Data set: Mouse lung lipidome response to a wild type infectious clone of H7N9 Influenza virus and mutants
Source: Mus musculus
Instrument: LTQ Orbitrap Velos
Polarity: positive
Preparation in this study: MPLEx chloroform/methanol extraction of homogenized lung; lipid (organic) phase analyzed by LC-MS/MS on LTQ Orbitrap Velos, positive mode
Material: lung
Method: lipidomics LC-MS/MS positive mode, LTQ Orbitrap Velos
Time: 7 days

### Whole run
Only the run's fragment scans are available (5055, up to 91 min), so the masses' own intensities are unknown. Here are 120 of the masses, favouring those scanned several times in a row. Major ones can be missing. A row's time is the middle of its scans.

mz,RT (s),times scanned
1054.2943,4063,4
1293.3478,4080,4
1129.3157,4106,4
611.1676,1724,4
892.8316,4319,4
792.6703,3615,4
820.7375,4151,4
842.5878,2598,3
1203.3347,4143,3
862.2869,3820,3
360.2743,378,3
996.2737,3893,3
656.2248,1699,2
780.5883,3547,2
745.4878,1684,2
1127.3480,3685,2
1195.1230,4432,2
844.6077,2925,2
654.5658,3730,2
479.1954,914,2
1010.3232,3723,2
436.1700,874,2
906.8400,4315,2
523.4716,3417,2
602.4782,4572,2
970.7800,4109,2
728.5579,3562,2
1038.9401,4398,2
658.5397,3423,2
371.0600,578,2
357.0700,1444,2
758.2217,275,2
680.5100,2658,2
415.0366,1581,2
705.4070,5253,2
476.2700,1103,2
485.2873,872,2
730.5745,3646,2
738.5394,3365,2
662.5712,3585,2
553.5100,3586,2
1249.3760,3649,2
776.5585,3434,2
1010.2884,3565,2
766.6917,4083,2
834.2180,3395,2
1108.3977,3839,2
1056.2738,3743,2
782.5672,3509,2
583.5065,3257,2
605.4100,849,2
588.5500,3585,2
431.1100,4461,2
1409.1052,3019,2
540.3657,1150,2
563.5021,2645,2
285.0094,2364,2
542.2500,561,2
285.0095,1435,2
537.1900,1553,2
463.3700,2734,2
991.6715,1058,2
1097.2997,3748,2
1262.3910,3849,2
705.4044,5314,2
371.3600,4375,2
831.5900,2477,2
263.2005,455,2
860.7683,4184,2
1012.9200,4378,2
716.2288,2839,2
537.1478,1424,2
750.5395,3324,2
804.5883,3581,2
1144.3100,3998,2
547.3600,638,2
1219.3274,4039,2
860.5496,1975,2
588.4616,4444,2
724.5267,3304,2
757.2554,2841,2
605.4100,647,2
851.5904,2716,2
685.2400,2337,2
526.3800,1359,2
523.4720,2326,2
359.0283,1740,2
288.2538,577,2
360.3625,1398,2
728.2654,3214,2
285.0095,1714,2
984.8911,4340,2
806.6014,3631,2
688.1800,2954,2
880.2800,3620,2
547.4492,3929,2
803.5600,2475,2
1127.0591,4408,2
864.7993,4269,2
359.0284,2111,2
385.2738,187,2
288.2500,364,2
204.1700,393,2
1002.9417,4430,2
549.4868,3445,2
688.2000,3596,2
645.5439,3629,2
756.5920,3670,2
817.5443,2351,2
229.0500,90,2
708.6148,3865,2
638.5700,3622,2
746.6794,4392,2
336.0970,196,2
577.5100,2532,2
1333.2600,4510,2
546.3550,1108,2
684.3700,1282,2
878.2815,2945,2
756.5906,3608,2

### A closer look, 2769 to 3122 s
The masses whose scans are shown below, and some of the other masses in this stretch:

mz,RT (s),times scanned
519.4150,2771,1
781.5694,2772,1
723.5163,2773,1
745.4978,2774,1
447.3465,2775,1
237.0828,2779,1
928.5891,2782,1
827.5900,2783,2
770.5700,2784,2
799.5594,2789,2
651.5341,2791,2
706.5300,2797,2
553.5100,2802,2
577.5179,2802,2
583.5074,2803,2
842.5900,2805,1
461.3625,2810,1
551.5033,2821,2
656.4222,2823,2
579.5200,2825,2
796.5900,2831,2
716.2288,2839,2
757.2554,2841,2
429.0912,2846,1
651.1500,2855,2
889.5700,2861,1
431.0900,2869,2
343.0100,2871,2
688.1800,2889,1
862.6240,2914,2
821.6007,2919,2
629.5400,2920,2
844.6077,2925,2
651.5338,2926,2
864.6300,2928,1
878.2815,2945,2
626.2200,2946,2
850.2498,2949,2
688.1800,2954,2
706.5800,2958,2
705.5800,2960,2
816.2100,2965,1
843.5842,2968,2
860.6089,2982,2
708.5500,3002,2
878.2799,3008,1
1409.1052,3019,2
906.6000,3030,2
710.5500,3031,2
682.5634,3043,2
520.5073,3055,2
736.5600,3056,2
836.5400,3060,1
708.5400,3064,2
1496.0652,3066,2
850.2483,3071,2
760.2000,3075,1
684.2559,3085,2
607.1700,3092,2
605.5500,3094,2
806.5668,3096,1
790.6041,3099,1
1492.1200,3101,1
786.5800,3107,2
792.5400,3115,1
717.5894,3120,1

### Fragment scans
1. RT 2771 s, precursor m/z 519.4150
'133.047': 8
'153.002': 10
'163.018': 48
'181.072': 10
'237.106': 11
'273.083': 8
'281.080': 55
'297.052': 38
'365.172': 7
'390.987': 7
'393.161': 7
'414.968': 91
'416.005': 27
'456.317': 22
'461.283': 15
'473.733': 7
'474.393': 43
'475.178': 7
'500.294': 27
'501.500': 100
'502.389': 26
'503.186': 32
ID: Best ion formula, uncertain: C31H55N2O4+. Much of the strong signal is not assigned to this ion.

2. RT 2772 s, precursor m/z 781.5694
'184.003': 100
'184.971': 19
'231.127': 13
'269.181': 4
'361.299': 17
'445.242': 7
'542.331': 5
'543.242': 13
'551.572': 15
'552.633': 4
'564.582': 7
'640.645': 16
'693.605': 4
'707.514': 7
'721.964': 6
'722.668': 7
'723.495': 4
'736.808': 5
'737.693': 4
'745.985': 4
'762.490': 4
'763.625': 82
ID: A weak lead: PS 34:0, C40H78NO10P, [M+NH4]+. Estimated probability 0.63.
Annotated peaks:
- 723.495: C36H72N2O10P+ (C4H10 lost)

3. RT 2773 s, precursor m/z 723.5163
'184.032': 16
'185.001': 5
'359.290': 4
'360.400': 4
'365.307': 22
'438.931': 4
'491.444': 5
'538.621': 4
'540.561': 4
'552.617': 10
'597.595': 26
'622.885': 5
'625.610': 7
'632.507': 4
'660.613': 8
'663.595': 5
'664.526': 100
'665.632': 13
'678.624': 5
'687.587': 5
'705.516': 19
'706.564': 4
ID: Best ion formula, uncertain: C38H76O10P+. This ion alone may not settle the call. Much of the strong signal is not assigned to this ion.

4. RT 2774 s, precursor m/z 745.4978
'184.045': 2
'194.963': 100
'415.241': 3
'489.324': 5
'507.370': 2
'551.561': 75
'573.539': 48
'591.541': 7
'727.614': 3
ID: Best ion formula, uncertain: C38H75NaO10P+. This scan alone may not settle the call.

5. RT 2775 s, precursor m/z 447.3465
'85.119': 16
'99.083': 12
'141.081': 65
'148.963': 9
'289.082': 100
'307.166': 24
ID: Best ion formula, uncertain: C28H47O4+. This scan alone may not settle the call. Much of the strong signal is not assigned to this ion.

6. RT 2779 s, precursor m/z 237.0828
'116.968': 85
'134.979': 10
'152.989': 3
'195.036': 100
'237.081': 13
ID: Reads as inorganic or metal-containing ion. Estimated probability 0.93.

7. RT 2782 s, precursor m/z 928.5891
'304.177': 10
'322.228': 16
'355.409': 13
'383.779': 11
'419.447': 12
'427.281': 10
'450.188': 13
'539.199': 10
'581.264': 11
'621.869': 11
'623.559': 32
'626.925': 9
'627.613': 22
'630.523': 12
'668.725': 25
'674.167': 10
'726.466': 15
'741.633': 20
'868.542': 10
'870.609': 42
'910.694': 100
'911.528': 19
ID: Best ion formula, uncertain: C49H87NO13P+.

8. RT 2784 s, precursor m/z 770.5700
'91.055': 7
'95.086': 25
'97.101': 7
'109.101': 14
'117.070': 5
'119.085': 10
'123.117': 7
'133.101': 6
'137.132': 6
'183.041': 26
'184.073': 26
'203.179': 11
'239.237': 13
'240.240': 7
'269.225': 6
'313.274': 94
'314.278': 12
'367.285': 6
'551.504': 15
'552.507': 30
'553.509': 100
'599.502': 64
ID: Likely the lipid PE 38:3 (C43H80NO8P, [M+H]+). Estimated probability 0.82.
Annotated peaks:
- 599.502: C39H67O4+
- 551.504: C35H67O4+
- 367.285: C22H39O4+
- 313.274: C19H37O3+
- 269.225: C20H29+
- 239.237: C16H31O+
- 203.179: C15H23+
- 184.073: C5H15NO4P+
- 183.041: C5H12O5P+
- 137.132: C10H17+
- 133.101: C10H13+
- 123.117: C9H15+
- 119.085: C9H11+
- 117.070: C9H9+
- 109.101: C8H13+
- 97.101: C7H13+
- 95.086: C7H11+
- 91.055: C7H7+

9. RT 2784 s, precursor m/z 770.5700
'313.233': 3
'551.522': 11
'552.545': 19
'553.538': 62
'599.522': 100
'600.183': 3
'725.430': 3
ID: Best ion formula, uncertain: C43H81NO8P+. This scan alone may not settle the call.

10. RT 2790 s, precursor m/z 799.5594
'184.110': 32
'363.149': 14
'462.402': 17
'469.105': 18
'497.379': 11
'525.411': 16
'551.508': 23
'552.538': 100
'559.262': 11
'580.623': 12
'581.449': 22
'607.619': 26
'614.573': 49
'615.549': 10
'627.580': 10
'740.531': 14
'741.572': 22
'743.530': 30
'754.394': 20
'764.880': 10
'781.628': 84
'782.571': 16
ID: Best ion formula, uncertain: C43H80N2O9P+. This ion alone may not settle the call.

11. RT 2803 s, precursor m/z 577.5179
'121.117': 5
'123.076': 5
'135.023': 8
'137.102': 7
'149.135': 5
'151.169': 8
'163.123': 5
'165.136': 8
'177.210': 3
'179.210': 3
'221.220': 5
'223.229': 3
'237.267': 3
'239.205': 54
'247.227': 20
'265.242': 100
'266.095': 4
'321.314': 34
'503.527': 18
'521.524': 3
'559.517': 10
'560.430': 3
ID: The ion is C37H69O4+. This scan alone may not settle the call.

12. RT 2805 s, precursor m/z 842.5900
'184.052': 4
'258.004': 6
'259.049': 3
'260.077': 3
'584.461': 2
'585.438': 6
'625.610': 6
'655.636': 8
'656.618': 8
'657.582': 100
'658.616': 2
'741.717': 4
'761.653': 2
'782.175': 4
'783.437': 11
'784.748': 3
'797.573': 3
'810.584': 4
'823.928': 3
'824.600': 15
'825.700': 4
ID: Fragments are those of a phosphatidylserine. Mass fits PS 40:3, C46H84NO10P, as [M+H]+. Sum composition; the individual chains are not resolved.
Annotated peaks:
- 657.582: C43H77O4+ (C3H8NO6P lost)
- 656.618: C40H82NO5+ (C6H3O5P lost)
- 655.636: C45H83O2+ (CH2NO8P lost)

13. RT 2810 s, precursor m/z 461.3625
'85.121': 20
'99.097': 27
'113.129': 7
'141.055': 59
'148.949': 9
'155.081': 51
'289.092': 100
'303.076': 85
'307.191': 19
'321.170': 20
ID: Best ion formula, uncertain: C29H49O4+. This ion alone may not settle the call. Much of the strong signal is not assigned to this ion.

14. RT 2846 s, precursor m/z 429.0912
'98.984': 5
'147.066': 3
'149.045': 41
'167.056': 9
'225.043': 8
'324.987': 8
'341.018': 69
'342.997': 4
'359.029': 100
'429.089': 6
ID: Reads as siloxane background ion. Estimated probability 0.95.

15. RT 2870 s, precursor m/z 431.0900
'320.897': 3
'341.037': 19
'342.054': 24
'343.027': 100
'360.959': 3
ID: Tentative formulas, best first: C20H19N2O7S+, score 0.33. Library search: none.

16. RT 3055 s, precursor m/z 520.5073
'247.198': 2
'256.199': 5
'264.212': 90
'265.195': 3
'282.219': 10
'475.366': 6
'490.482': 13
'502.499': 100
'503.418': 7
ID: The ion is C34H66NO2+. This scan alone may not settle the call. Much of the strong signal is not assigned to this ion.

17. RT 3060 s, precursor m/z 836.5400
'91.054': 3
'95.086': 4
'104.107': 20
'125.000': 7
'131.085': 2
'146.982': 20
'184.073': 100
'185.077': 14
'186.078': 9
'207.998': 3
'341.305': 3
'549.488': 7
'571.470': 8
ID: Likely formula C46H78NO10P ([M+H]+, ion C46H79NO10P+). Estimated probability 0.90. Likely class: Glycerophospholipids. This scan alone may not settle the call.
Annotated peaks:
- 571.470: C37H63O4+
- 549.488: C35H65O4+
- 184.073: C5H15NO4P+
- 125.000: C2H6O4P+
- 104.107: C5H14NO+
- 95.086: C7H11+

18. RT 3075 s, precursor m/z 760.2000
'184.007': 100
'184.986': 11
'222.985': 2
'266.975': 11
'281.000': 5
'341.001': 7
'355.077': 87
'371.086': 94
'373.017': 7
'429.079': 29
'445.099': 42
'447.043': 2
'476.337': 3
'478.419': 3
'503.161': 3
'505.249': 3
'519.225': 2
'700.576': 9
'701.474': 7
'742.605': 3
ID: Reads as siloxane background ion. This scan alone may not settle the call. Estimated probability 0.93.

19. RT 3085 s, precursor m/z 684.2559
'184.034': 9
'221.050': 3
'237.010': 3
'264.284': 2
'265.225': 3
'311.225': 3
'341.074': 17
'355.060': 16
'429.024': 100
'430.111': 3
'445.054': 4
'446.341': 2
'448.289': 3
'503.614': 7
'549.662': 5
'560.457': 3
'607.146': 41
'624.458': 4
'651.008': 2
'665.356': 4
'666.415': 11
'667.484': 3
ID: Reads as siloxane background ion. This scan alone may not settle the call. Estimated probability 0.93.

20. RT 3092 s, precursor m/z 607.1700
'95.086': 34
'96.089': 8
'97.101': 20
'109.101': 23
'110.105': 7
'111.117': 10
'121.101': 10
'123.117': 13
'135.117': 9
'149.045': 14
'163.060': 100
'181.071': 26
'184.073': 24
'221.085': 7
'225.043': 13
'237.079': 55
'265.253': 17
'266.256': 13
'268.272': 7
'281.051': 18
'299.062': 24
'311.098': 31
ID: Small ions: 135.117 C10H15+, 123.117 C9H15+, 121.101 C9H13+, 111.117 C8H15+, 109.101 C8H13+, 97.101 C7H13+, 95.086 C7H11+. Formula: undetermined. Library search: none.

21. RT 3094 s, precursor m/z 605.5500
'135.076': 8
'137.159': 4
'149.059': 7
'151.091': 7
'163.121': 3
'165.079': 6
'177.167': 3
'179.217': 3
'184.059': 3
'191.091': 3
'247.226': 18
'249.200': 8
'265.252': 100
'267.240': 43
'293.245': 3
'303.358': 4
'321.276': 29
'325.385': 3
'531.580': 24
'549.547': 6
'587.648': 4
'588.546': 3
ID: Best ion formula, uncertain: C39H73O4+. Estimated probability 0.72.
Annotated peaks:
- 265.252: C18H33O+
- 247.226: C14H31O3+

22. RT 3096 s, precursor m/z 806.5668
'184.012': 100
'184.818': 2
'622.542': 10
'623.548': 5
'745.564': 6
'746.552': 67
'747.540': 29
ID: Best ion formula, uncertain: C46H81NO8P+. This scan alone may not settle the call.

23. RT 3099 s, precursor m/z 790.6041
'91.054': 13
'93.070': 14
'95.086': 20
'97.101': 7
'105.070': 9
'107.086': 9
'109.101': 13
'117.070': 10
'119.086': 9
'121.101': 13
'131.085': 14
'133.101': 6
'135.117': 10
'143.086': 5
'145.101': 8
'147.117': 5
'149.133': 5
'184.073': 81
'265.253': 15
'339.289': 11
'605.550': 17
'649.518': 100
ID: Small ions: 147.117 C11H15+, 145.101 C11H13+, 135.117 C10H15+, 133.101 C10H13+, 131.085 C10H11+, 121.101 C9H13+, 119.086 C9H11+, 117.070 C9H9+, 109.101 C8H13+, 107.086 C8H11+, 105.070 C8H9+, 97.101 C7H13+, 95.086 C7H11+, 93.070 C7H9+, 91.054 C7H7+. Formula: undetermined. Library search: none.

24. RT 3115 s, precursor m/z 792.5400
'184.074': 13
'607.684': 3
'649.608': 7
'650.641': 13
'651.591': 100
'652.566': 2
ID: Best ion formula, uncertain: C45H77NO8P+. What was isolated is the M+2 isotope of that ion.

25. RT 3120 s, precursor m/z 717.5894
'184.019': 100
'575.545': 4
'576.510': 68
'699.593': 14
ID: Best ion formula, uncertain: C40H82N2O6P+.

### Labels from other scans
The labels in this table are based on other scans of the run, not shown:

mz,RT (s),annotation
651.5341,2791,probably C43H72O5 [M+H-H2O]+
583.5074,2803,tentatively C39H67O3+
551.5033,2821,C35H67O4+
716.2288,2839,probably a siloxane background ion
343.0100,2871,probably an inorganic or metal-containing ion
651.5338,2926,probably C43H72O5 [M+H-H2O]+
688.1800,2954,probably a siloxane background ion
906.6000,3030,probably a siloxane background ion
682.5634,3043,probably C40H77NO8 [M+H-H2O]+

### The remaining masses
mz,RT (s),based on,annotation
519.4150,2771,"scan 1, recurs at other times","tentatively C31H55N2O4+ (the spectrum may be mixed) (perhaps background, or a peak's tail)"
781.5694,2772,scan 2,"tentatively PS 34:0, C40H78NO10P [M+NH4]+"
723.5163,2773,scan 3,tentatively C38H76O10P+ (the spectrum may be mixed)
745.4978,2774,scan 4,tentatively C38H75NaO10P+
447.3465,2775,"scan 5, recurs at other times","tentatively C28H47O4+ (the spectrum may be mixed) (perhaps background, or a peak's tail)"
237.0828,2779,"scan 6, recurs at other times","probably an inorganic or metal-containing ion (perhaps background, or a peak's tail)"
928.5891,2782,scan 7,tentatively C49H87NO13P+
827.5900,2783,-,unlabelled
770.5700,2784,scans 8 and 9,"likely PE 38:3, C43H80NO8P [M+H]+"
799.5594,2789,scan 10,tentatively C43H80N2O9P+
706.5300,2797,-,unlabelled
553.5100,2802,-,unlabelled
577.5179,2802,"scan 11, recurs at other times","probably C37H69O4+ (perhaps background, or a peak's tail)"
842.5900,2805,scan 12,"PS 40:3, C46H84NO10P [M+H]+"
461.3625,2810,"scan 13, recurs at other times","tentatively C29H49O4+ (the spectrum may be mixed) (perhaps background, or a peak's tail)"
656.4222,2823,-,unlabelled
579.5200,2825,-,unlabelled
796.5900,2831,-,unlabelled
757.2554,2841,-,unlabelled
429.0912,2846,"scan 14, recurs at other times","probably a siloxane background ion (perhaps background, or a peak's tail)"
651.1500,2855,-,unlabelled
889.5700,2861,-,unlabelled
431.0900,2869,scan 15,unlabelled
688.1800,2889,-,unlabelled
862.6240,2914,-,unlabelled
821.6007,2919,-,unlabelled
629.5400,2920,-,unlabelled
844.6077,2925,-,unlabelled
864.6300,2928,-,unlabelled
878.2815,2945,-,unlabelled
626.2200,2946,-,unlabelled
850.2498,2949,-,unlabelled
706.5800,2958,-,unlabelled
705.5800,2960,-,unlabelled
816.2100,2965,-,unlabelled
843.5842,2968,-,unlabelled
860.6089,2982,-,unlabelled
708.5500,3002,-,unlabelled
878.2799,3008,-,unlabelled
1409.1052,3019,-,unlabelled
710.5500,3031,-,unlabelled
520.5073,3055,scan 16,probably C34H66NO2+ (the spectrum may be mixed)
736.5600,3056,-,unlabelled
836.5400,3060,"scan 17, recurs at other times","probably C46H78NO10P [M+H]+ (perhaps background, or a peak's tail)"
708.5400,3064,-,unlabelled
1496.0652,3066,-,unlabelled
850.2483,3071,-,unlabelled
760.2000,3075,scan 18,probably a siloxane background ion
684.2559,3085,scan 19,probably a siloxane background ion
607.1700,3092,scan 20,unlabelled
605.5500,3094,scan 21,tentatively C39H73O4+
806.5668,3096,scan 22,tentatively C46H81NO8P+
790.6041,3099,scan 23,unlabelled
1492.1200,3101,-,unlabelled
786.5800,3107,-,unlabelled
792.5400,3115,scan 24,perhaps an isotope peak of C45H77NO8P+
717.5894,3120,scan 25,tentatively C40H82N2O6P+